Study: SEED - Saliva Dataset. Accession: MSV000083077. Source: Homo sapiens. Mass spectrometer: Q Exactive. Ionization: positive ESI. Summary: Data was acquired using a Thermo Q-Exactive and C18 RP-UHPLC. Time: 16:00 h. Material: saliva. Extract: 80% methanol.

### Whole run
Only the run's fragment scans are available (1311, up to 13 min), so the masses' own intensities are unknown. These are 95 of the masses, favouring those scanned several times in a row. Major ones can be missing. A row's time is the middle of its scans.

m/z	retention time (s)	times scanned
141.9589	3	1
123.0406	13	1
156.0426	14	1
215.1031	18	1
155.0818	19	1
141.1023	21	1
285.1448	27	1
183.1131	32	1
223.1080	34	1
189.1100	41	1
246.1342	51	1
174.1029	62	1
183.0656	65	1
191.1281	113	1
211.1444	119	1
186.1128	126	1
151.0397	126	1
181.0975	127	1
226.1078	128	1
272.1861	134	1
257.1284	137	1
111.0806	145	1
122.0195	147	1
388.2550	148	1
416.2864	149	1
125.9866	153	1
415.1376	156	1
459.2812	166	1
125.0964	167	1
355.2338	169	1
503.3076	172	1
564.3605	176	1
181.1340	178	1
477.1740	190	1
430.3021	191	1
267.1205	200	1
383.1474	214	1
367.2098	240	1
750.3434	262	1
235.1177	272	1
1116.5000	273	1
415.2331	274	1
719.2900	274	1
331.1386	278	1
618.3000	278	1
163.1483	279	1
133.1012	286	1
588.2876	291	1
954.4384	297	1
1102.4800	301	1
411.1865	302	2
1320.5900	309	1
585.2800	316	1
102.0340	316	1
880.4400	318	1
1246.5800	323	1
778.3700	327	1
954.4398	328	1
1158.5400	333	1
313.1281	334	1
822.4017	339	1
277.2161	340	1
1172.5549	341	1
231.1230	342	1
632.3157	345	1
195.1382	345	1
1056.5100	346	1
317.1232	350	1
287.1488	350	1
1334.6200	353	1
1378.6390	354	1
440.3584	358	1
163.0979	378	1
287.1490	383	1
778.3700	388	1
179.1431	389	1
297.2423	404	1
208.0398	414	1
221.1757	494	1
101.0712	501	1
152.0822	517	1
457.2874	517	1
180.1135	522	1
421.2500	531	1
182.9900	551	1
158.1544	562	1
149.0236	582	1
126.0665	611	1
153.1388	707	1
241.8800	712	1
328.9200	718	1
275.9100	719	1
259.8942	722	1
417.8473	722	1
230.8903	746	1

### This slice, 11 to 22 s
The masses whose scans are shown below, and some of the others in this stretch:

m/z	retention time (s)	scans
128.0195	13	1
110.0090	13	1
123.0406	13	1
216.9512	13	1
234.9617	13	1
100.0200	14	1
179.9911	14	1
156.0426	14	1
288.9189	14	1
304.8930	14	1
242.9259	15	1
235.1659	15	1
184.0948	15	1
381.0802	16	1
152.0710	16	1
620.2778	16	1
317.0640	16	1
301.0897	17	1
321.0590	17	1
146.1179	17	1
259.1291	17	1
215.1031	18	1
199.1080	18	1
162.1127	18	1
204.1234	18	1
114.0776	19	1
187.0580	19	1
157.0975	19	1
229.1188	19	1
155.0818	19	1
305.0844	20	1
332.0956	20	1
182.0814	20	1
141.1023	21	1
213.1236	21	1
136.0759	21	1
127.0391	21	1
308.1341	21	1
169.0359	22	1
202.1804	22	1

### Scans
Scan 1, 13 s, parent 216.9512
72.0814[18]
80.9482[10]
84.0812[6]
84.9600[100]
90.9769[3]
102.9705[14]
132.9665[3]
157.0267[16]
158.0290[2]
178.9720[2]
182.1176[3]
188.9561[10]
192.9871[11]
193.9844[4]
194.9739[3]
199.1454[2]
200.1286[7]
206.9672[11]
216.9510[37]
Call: Reads as inorganic or metal-containing ion.

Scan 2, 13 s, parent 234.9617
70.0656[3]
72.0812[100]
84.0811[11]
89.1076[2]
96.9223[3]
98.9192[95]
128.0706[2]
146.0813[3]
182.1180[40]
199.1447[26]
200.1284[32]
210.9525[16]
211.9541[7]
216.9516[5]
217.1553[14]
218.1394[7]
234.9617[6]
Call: Reads as inorganic or metal-containing ion. A better scan would help confirm this.

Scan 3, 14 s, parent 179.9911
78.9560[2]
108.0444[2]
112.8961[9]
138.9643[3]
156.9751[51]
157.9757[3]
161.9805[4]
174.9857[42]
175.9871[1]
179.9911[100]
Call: Reads as inorganic or metal-containing ion.

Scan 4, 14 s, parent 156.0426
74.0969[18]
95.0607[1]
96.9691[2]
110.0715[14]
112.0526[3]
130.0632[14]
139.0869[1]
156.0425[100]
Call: Reads as inorganic or metal-containing ion. A better scan would help confirm this.

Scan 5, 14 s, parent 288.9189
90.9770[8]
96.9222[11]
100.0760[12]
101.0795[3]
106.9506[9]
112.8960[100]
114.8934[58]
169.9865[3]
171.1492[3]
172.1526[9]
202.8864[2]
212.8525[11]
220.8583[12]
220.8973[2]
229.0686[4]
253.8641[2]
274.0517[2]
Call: Reads as inorganic or metal-containing ion.

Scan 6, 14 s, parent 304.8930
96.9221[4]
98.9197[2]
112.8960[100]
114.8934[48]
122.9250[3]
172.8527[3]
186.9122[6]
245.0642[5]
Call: Reads as inorganic or metal-containing ion.

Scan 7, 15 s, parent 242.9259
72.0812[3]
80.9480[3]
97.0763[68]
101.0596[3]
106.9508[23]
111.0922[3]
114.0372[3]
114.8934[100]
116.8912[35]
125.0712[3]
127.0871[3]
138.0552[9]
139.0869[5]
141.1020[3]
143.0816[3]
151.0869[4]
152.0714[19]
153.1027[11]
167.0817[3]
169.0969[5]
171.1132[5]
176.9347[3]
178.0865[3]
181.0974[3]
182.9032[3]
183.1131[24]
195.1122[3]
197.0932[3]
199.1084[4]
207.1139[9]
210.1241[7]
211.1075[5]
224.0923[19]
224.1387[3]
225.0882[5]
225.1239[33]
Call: Reads as inorganic or metal-containing ion. A better scan would help confirm this.

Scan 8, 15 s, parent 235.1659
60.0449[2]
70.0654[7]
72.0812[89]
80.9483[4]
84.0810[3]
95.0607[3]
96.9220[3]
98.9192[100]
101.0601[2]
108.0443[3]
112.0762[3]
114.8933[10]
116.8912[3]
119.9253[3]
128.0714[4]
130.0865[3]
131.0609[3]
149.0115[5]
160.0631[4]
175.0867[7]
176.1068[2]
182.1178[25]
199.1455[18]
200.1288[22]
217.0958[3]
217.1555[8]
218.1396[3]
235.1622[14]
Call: Likely formula C10H22N2O4 ([M+H]+, ion C10H23N2O4+). Class: Organooxygen compounds.
Structure candidates for C10H22N2O4 [M+H]+, most likely first:
- 0.06 CC(O)C(O)C(O)C(=O)CNCCCCN (in silico)
- 0.06 CC1OC(O)C(NCCCCN)C(O)C1O (in silico)
- 0.03 CC1OC(NCCCCN)C(O)C(O)C1O (in silico)
- 0.85 something else
Peaks:
- 70.0654 C4H8N+
- 72.0812 C4H10N+
- 182.1178 C10H16NO2+
- 199.1455 C10H19N2O2+
- 200.1288 C10H18NO3+
- 217.1555 C10H21N2O3+

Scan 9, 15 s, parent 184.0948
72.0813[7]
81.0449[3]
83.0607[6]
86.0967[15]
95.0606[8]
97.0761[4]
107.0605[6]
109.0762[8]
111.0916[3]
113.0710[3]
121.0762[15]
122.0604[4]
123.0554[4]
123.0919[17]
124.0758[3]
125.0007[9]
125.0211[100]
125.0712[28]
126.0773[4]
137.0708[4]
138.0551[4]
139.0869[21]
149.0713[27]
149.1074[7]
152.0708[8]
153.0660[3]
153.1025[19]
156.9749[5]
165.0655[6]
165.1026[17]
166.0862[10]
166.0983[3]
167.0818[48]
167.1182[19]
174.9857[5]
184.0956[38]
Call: Ion formula C7H15NNaO3+; adduct and structure open. A better scan would help confirm this.

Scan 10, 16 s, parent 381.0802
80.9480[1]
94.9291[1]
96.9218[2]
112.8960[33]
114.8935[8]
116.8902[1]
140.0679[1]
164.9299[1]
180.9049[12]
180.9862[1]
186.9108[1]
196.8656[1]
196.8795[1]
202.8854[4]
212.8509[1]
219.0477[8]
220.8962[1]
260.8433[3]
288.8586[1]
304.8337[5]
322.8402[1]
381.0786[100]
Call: Reads as inorganic or metal-containing ion.

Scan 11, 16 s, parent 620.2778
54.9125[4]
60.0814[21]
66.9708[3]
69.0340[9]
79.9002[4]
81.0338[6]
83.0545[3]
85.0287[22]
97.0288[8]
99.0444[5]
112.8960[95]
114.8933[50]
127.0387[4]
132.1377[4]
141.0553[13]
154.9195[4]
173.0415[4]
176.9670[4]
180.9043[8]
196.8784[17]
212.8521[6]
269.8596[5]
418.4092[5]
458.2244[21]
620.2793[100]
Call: Losses from the precursor: C6H10O5 to 458.2244. Small ions: 141.0553 C7H9O3+, 97.0288 C5H5O2+, 85.0287 C4H5O2+, 81.0338 C5H5O+, 69.0340 C4H5O+, 60.0814 C3H10N+. Possible markers: 85.0287 (the acylcarnitine marker).

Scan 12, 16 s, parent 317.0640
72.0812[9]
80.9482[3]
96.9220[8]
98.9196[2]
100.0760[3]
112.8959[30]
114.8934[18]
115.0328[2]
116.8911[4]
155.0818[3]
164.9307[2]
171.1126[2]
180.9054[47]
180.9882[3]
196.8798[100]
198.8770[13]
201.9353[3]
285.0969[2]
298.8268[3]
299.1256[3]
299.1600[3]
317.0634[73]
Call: Reads as inorganic or metal-containing ion.

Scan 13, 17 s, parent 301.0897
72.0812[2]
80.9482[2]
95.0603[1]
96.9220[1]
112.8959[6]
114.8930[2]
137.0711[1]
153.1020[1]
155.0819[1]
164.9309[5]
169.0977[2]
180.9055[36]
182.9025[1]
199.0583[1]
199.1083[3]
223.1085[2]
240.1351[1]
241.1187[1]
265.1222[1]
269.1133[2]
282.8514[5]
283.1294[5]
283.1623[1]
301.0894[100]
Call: Ion formula probably C11H18NaO8+. Another ion of the same compound would help confirm this.

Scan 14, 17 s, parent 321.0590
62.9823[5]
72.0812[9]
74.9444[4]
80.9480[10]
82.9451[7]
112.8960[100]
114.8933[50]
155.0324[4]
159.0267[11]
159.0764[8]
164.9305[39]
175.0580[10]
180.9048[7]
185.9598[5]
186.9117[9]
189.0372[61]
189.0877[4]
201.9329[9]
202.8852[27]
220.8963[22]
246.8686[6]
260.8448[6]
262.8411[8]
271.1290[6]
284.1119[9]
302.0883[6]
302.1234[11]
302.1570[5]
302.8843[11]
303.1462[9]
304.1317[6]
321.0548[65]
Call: Reads as inorganic or metal-containing ion.

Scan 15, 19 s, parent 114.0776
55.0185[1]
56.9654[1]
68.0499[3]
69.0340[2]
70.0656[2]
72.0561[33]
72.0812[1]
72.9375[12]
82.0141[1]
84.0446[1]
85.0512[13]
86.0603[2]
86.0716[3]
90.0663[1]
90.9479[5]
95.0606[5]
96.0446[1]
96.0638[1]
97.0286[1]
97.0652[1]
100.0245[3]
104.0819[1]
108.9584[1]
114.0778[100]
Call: Likely formula C3H7N5 ([M+H]+, ion C3H8N5+).
Structure candidates for C3H7N5 [M+H]+, most likely first:
- 0.15 1,4-dihydro-1,3,5-triazine-2,6-diamine, NC1=NCN=C(N)N1
- 0.85 something else

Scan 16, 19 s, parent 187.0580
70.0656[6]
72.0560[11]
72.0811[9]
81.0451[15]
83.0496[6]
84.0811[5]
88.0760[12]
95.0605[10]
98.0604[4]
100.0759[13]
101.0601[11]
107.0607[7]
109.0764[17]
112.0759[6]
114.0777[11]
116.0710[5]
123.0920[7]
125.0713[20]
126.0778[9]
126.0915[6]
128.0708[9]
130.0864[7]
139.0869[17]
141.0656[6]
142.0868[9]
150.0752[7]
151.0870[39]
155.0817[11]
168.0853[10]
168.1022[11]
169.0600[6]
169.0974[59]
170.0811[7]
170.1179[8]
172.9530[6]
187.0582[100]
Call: Small ions: 141.0656 C6H9N2O2+, 107.0607 C6H7N2+, 101.0601 C5H9O2+, 95.0605 C5H7N2+, 81.0451 C4H5N2+.

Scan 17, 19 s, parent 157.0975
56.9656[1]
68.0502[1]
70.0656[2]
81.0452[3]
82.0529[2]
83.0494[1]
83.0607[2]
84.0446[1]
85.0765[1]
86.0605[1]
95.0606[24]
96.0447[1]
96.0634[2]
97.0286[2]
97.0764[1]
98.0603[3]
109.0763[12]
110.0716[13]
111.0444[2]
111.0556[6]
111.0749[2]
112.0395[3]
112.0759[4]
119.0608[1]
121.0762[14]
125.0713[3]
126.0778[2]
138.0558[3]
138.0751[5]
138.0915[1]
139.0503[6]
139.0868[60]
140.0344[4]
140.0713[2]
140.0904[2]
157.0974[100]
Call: Likely formula C7H12N2O2 ([M+H]+, ion C7H13N2O2+).
Peaks:
- 81.0452 C4H5N2+
- 95.0606 C5H7N2+
- 98.0603 C5H8NO+
- 109.0763 C6H9N2+
- 111.0556 C5H7N2O+
- 112.0395 C5H6NO2+
- 112.0759 C6H10NO+
- 121.0762 C7H9N2+
- 125.0713 C6H9N2O+
- 139.0868 C7H11N2O+
- 157.0974 C7H13N2O2+ (precursor)

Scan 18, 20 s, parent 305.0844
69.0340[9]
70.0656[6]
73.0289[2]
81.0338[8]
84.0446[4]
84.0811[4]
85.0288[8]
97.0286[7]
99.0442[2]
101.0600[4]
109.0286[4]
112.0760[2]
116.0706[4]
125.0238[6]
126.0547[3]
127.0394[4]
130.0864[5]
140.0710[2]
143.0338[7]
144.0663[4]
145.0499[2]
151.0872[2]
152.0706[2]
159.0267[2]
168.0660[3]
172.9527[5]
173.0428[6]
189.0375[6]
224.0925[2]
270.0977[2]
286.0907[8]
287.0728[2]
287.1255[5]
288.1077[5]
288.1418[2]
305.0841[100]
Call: Losses from the precursor: C5H8O4 to 173.0428, C6H10O4 to 159.0267. Small ions: 151.0872 C8H11N2O+, 144.0663 C6H10NO3+, 140.0710 C7H10NO2+, 127.0394 C6H7O3+, 125.0238 C6H5O3+, 116.0706 C5H10NO2+, 101.0600 C5H9O2+, 85.0288 C4H5O2+, 84.0811 C5H10N+, 84.0446 C4H6NO+, 81.0338 C5H5O+, 73.0289 C3H5O2+, 70.0656 C4H8N+, 69.0340 C4H5O+. Possible markers: 84.0811 (lysine or pipecolate immonium), 84.0446 (glutamate or glutamine fragment), 70.0656 (proline immonium). Candidate ion formulas, none certain: C8H13N6O7+, score 0.12.

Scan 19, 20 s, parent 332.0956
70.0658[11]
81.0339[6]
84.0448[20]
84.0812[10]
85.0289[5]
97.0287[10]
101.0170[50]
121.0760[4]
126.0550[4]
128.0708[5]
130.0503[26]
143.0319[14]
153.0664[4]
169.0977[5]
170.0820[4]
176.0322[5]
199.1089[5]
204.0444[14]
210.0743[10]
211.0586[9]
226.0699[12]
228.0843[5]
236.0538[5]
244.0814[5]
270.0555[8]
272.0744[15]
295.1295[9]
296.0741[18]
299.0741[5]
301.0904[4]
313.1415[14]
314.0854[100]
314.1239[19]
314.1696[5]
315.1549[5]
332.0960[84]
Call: Likely N-acetylneuraminate, CC(=O)NC1C(O)CC(O)(C(=O)O)OC1C(O)C(O)CO or a close isomer (C11H19NO9, [M+Na]+). A better scan would help confirm this.
Structure candidates for C11H19NO9 [M+Na]+, most likely first:
- 0.41 N-acetylneuraminate, CC(=O)NC1C(O)CC(O)(C(=O)O)OC1C(O)C(O)CO
- 0.08 CC(=O)N(O)C1C(O)CC(O)(C(=O)O)OC1CC(O)CO
- 0.06 CC(=O)NC1C(O)CC(O)(C(=O)O)OC(C(O)CO)C1O
- 0.05 CC(=O)NC1C(C(=O)O)OC(C(O)C(O)CO)C(O)C1O
- 0.05 Aceneuramic acid, CC(=O)NC(C(O)CC(=O)C(=O)O)C(O)C(O)C(O)CO
- 0.35 something else
Peaks:
- 70.0658 C4H8N+
- 81.0339 C5H5O+
- 84.0448 C4H6NO+
- 84.0812 C5H10N+
- 85.0289 C4H5O2+
- 97.0287 C5H5O2+
- 126.0550 C6H8NO2+
- 128.0708 C6H10NO2+
- 130.0503 C5H8NO3+
- 143.0319 C4H8NaO4+
- 170.0820 C8H12NO3+
- 210.0743 C8H13NNaO4+
- 211.0586 C8H12NaO5+
- 226.0699 C8H13NNaO5+
- 228.0843 C8H15NNaO5+
- 244.0814 C10H14NO6+
- 272.0744 C9H15NNaO7+
- 314.0854 C11H17NNaO8+
- 332.0960 C11H19NNaO9+ (precursor)

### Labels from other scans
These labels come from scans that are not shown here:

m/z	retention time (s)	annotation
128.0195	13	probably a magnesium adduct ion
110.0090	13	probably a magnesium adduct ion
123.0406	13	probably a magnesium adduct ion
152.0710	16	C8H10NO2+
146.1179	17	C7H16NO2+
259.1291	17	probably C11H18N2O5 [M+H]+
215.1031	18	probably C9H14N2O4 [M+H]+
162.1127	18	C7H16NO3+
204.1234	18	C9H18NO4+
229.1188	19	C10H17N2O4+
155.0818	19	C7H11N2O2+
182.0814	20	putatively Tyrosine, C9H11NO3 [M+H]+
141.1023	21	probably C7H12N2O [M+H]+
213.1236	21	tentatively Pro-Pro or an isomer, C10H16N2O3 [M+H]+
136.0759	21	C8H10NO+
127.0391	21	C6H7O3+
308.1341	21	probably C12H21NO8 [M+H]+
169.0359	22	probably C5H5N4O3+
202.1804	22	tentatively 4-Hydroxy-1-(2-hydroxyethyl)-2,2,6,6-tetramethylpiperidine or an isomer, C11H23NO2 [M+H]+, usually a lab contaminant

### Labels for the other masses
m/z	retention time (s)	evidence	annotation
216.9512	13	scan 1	probably an inorganic or metal-containing ion
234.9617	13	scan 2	probably an inorganic or metal-containing ion
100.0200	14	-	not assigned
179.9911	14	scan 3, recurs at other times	probably an inorganic or metal-containing ion (perhaps background, or a peak's tail)
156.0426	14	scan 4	probably an inorganic or metal-containing ion
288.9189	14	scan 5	probably an inorganic or metal-containing ion
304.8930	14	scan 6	probably an inorganic or metal-containing ion
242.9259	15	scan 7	probably an inorganic or metal-containing ion
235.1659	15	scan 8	probably C10H22N2O4 [M+H]+
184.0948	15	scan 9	probably C7H15NNaO3+
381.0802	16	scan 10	probably an inorganic or metal-containing ion
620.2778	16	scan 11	not assigned
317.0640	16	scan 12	probably an inorganic or metal-containing ion
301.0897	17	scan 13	tentatively C11H18NaO8+
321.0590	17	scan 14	probably an inorganic or metal-containing ion
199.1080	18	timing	probably [M+NH4]+ of the molecule that gives 182.0814 (putatively Tyrosine)
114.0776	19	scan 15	probably C3H7N5 [M+H]+
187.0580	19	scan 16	not assigned
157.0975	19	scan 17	probably C7H12N2O2 [M+H]+
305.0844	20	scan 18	not assigned
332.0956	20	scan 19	likely N-acetylneuraminate or an isomer, C11H19NO9 [M+Na]+

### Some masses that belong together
- At 20 s, 2 masses probably come from one molecule, putatively Tyrosine (C9H11NO3): 182.0814 [M+H]+ and 199.1080 [M+NH4]+.